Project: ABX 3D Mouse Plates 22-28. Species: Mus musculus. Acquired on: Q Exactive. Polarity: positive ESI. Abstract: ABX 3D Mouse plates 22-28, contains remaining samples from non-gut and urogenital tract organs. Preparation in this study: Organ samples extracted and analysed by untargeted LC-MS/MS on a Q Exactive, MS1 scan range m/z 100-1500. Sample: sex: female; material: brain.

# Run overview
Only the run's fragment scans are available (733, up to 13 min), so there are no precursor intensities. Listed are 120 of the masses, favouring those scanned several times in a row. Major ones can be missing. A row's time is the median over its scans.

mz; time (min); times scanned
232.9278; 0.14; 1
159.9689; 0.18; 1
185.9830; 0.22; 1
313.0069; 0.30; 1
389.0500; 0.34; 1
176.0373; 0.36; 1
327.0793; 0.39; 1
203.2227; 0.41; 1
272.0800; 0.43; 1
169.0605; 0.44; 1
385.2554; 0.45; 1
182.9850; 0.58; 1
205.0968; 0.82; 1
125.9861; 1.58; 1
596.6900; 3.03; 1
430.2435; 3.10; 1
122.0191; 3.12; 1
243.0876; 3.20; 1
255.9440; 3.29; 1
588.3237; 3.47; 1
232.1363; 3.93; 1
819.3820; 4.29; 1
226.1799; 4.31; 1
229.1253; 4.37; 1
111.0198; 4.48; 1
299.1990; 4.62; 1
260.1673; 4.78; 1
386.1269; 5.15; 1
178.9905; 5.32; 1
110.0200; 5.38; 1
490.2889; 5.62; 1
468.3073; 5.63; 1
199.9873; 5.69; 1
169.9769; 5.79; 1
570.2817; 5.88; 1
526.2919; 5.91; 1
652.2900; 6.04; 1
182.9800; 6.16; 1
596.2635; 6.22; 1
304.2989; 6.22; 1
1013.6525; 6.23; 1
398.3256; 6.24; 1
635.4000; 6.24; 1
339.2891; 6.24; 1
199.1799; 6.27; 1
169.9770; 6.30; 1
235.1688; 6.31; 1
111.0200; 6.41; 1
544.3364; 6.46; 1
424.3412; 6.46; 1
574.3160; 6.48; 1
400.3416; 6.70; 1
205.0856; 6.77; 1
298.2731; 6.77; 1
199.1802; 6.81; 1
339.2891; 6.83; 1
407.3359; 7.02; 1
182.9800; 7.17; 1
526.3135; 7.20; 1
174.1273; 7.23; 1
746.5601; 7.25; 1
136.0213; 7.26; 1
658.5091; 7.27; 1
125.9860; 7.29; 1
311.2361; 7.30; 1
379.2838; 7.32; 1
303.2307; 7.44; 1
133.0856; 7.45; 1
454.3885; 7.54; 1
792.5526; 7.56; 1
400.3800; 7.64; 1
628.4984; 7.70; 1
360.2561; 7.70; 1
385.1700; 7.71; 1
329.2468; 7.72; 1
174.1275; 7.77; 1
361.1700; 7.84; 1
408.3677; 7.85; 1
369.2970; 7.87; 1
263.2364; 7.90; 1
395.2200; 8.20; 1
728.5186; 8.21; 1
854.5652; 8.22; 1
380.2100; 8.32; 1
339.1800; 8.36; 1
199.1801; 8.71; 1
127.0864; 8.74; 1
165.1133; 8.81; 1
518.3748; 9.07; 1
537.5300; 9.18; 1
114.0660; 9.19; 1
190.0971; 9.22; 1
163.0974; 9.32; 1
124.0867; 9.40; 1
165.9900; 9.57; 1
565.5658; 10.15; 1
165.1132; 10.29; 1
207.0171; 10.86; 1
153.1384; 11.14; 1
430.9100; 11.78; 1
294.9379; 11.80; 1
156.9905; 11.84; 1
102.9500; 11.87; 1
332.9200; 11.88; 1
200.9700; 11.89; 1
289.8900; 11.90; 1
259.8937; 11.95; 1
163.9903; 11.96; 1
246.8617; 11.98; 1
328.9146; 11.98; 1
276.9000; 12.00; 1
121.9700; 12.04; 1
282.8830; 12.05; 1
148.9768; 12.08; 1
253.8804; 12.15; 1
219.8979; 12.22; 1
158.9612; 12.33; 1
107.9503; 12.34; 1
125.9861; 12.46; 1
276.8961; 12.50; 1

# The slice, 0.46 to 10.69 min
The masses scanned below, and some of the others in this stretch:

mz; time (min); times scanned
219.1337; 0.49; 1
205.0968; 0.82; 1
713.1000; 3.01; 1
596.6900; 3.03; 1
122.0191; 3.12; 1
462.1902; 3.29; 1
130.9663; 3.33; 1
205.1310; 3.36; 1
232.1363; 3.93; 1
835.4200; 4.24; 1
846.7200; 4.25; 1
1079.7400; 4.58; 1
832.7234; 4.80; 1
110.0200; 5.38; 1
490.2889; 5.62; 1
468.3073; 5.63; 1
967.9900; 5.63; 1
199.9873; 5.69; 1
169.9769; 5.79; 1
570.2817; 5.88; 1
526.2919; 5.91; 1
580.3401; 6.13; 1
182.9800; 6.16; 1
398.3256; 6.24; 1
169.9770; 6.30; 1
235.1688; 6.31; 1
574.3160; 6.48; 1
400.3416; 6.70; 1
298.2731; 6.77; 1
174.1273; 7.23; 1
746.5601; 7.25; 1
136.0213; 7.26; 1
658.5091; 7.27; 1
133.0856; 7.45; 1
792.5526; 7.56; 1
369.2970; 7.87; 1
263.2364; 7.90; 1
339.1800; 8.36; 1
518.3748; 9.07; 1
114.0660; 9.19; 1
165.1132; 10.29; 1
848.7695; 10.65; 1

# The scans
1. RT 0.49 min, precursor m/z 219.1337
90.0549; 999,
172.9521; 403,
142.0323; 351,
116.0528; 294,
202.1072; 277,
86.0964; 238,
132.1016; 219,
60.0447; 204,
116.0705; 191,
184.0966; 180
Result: Ion formula C9H19N2O4+; adduct and structure open.
Annotated peaks: m/z 60.0447 C2H6NO+ | m/z 86.0964 C5H12N+ | m/z 90.0549 C3H8NO2+ | m/z 116.0705 C5H10NO2+ | m/z 132.1016 C6H14NO2+ (C3H5NO2 lost) | m/z 184.0966 C9H14NO3+ (H2O + NH3 lost) | m/z 202.1072 C9H16NO4+ (NH3 lost)

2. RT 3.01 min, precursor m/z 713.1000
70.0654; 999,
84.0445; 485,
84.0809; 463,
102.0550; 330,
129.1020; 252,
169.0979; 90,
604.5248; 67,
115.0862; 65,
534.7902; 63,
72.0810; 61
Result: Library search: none. No formula scored well. By mass alone: 129.1020 C6H13N2O+, 115.0862 C5H11N2O+, 102.0550 C4H8NO2+, 84.0809 C5H10N+, 84.0445 C4H6NO+, 72.0810 C4H10N+, 70.0654 C4H8N+. Commonly read as 84.0809 (lysine or pipecolate immonium), 84.0445 (glutamate or glutamine fragment), 70.0654 (proline immonium), though other structures fit.

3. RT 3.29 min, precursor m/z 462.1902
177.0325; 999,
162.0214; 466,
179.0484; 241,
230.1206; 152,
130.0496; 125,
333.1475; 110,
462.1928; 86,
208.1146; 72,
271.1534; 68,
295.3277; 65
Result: C19H32N3O8S+; most likely C19H31N3O8S as [M+H]+. No structure assigned.
Annotated peaks: m/z 130.0496 C5H8NO3+ | m/z 162.0214 C5H8NO3S+ | m/z 208.1146 C12H18NS+ | m/z 230.1206 C11H20NO2S+ | m/z 271.1534 C14H23O5+ | m/z 333.1475 C14H25N2O5S+ | m/z 462.1928 C19H32N3O8S+ (precursor)

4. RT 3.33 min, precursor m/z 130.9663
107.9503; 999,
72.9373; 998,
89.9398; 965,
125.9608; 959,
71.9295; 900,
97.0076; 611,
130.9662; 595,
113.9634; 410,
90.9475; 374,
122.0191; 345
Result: Probably not a sample metabolite as such: iron adduct ion, FeC2H5NO2+.

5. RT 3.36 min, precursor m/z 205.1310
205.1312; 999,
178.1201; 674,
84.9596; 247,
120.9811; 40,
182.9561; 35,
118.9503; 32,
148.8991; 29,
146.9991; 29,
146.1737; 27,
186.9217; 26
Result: C10H18N2NaO+; most likely C10H18N2O as [M+Na]+. No structure assigned. A better scan would help confirm this.
Annotated peaks: m/z 178.1201 C9H17NNaO+ (HCN lost) | m/z 205.1312 C10H18N2NaO+ (precursor)

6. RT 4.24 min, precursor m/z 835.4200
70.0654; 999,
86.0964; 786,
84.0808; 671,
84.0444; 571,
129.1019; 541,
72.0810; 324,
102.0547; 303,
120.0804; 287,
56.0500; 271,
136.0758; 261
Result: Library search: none. No formula scored well. By mass alone: 136.0758 C8H10NO+, 129.1019 C6H13N2O+, 120.0804 C8H10N+, 102.0547 C4H8NO2+, 86.0964 C5H12N+, 84.0808 C5H10N+, 84.0444 C4H6NO+, 72.0810 C4H10N+, 70.0654 C4H8N+. Commonly read as 136.0758 (tyrosine immonium), 120.0804 (phenylalanine immonium), 86.0964 (leucine or isoleucine immonium), though other structures fit.

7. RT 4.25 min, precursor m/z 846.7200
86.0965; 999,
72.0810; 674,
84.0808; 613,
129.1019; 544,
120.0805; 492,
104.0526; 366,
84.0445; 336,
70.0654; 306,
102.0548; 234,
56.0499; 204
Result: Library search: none. No formula scored well. By mass alone: 129.1019 C6H13N2O+, 120.0805 C8H10N+, 102.0548 C4H8NO2+, 86.0965 C5H12N+, 84.0808 C5H10N+, 84.0445 C4H6NO+, 72.0810 C4H10N+, 70.0654 C4H8N+, 56.0499 C3H6N+. Commonly read as 120.0805 (phenylalanine immonium), 86.0965 (leucine or isoleucine immonium), 84.0808 (lysine or pipecolate immonium), though other structures fit.

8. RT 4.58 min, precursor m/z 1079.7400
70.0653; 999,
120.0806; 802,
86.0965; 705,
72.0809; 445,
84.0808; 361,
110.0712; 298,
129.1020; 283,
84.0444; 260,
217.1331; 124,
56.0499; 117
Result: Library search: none. No formula scored well. By mass alone: 129.1020 C6H13N2O+, 120.0806 C8H10N+, 110.0712 C5H8N3+, 86.0965 C5H12N+, 84.0808 C5H10N+, 84.0444 C4H6NO+, 72.0809 C4H10N+, 70.0653 C4H8N+, 56.0499 C3H6N+. Commonly read as 120.0806 (phenylalanine immonium), 110.0712 (histidine immonium), 86.0965 (leucine or isoleucine immonium), though other structures fit.

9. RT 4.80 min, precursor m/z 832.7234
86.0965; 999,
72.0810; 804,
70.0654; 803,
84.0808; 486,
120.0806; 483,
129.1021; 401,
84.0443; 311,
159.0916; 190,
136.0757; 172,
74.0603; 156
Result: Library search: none. No formula scored well. By mass alone: 159.0916 C10H11N2+, 136.0757 C8H10NO+, 129.1021 C6H13N2O+, 120.0806 C8H10N+, 86.0965 C5H12N+, 84.0808 C5H10N+, 84.0443 C4H6NO+, 74.0603 C3H8NO+, 72.0810 C4H10N+, 70.0654 C4H8N+. Commonly read as 159.0916 (tryptophan immonium), 136.0757 (tyrosine immonium), 120.0806 (phenylalanine immonium), though other structures fit.

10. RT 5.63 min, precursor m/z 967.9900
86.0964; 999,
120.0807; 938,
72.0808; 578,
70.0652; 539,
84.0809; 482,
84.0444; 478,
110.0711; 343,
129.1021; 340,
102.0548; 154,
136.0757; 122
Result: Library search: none. No formula scored well. By mass alone: 136.0757 C8H10NO+, 129.1021 C6H13N2O+, 120.0807 C8H10N+, 110.0711 C5H8N3+, 102.0548 C4H8NO2+, 86.0964 C5H12N+, 84.0809 C5H10N+, 84.0444 C4H6NO+, 72.0808 C4H10N+, 70.0652 C4H8N+. Commonly read as 120.0807 (phenylalanine immonium), 110.0711 (histidine immonium), 86.0964 (leucine or isoleucine immonium), though other structures fit.

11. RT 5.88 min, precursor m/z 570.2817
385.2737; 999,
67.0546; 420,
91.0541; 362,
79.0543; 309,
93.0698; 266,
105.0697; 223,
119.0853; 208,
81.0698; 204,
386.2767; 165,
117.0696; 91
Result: Ion formula C28H45NO9P+; adduct and structure open.
Annotated peaks: m/z 67.0546 C5H7+ | m/z 79.0543 C6H7+ | m/z 81.0698 C6H9+ | m/z 91.0541 C7H7+ | m/z 93.0698 C7H9+ | m/z 105.0697 C8H9+ | m/z 117.0696 C9H9+ | m/z 119.0853 C9H11+ | m/z 385.2737 C25H37O3+

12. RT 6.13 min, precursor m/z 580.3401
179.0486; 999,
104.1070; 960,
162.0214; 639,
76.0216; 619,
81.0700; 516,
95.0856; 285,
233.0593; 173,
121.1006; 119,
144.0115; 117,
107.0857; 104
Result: [M+H]+ of C30H49N3O6S; a weak lead is CC(C)=CCCC(C)=CCCC(C)=CCCC(C)=CCSCC(NC(=O)CCC(N)C(=O)O)C(=O)NCC(=O)O or something close to it.
Annotated peaks: m/z 76.0216 C2H6NS+ | m/z 81.0700 C6H9+ | m/z 95.0856 C7H11+ | m/z 104.1070 C5H14NO+ | m/z 107.0857 C8H11+ | m/z 121.1006 C9H13+ | m/z 144.0115 C5H6NO2S+ | m/z 162.0214 C5H8NO3S+

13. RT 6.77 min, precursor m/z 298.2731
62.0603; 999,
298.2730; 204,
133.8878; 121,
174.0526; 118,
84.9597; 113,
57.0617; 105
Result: N-acylethanolamine; NAE 16:1; C18H35NO2; [M+H]+. The chain is known only by its carbons and double bonds.
Annotated peaks: m/z 62.0603 C2H8NO+ | m/z 298.2730 C18H36NO2+ (precursor)

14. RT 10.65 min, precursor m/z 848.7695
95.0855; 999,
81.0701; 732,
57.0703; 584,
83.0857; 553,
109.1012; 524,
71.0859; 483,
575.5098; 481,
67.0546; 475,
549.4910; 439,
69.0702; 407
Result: Ion formula C53H102NO6+; adduct and structure open.
Annotated peaks: m/z 57.0703 C4H9+ | m/z 67.0546 C5H7+ | m/z 69.0702 C5H9+ | m/z 71.0859 C5H11+ | m/z 81.0701 C6H9+ | m/z 83.0857 C6H11+ | m/z 95.0855 C7H11+ | m/z 109.1012 C8H13+

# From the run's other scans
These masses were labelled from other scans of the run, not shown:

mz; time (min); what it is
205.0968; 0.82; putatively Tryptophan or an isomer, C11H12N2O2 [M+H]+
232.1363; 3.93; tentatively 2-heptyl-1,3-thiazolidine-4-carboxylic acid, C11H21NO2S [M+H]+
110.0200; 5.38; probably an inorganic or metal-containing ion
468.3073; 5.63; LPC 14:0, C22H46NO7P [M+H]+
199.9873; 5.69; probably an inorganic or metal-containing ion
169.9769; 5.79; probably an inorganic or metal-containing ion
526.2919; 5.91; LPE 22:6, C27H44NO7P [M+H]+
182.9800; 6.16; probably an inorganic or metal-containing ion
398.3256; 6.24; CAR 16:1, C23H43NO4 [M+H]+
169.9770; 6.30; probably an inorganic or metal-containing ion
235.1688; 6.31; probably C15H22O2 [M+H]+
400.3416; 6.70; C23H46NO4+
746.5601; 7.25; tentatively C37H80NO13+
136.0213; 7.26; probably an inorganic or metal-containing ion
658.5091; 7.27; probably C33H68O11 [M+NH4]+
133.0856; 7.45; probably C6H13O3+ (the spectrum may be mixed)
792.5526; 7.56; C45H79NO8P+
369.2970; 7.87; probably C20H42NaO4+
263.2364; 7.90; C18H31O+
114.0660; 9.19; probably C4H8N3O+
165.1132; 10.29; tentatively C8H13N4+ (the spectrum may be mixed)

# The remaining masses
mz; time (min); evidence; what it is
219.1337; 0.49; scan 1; C9H19N2O4+
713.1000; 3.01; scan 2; not assigned
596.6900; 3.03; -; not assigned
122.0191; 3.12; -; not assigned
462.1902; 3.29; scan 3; probably C19H31N3O8S [M+H]+
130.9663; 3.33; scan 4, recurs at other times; probably an iron adduct ion (perhaps background, or a peak's tail)
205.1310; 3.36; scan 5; probably C10H18N2O [M+Na]+
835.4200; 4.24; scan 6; not assigned
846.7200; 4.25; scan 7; not assigned
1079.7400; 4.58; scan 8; not assigned
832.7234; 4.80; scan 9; not assigned
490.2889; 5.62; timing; probably [M+Na]+ of the molecule that gives 468.3073 (LPC 14:0)
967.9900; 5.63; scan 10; not assigned
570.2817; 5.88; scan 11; C28H45NO9P+
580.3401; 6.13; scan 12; tentatively CC(C)=CCCC(C)=CCCC(C)=CCCC(C)=CCSCC(NC(=O)CCC(N)C(=O)O)C(=O)NCC(=O)O or an isomer, C30H49N3O6S [M+H]+
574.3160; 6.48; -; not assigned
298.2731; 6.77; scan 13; NAE 16:1, C18H35NO2 [M+H]+
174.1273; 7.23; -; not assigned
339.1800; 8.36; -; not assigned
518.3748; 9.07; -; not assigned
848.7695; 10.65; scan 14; C53H102NO6+

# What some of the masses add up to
- At 5.63 min, 2 masses probably come from one molecule, LPC 14:0 (C22H46NO7P): 468.3073 [M+H]+ and 490.2889 [M+Na]+.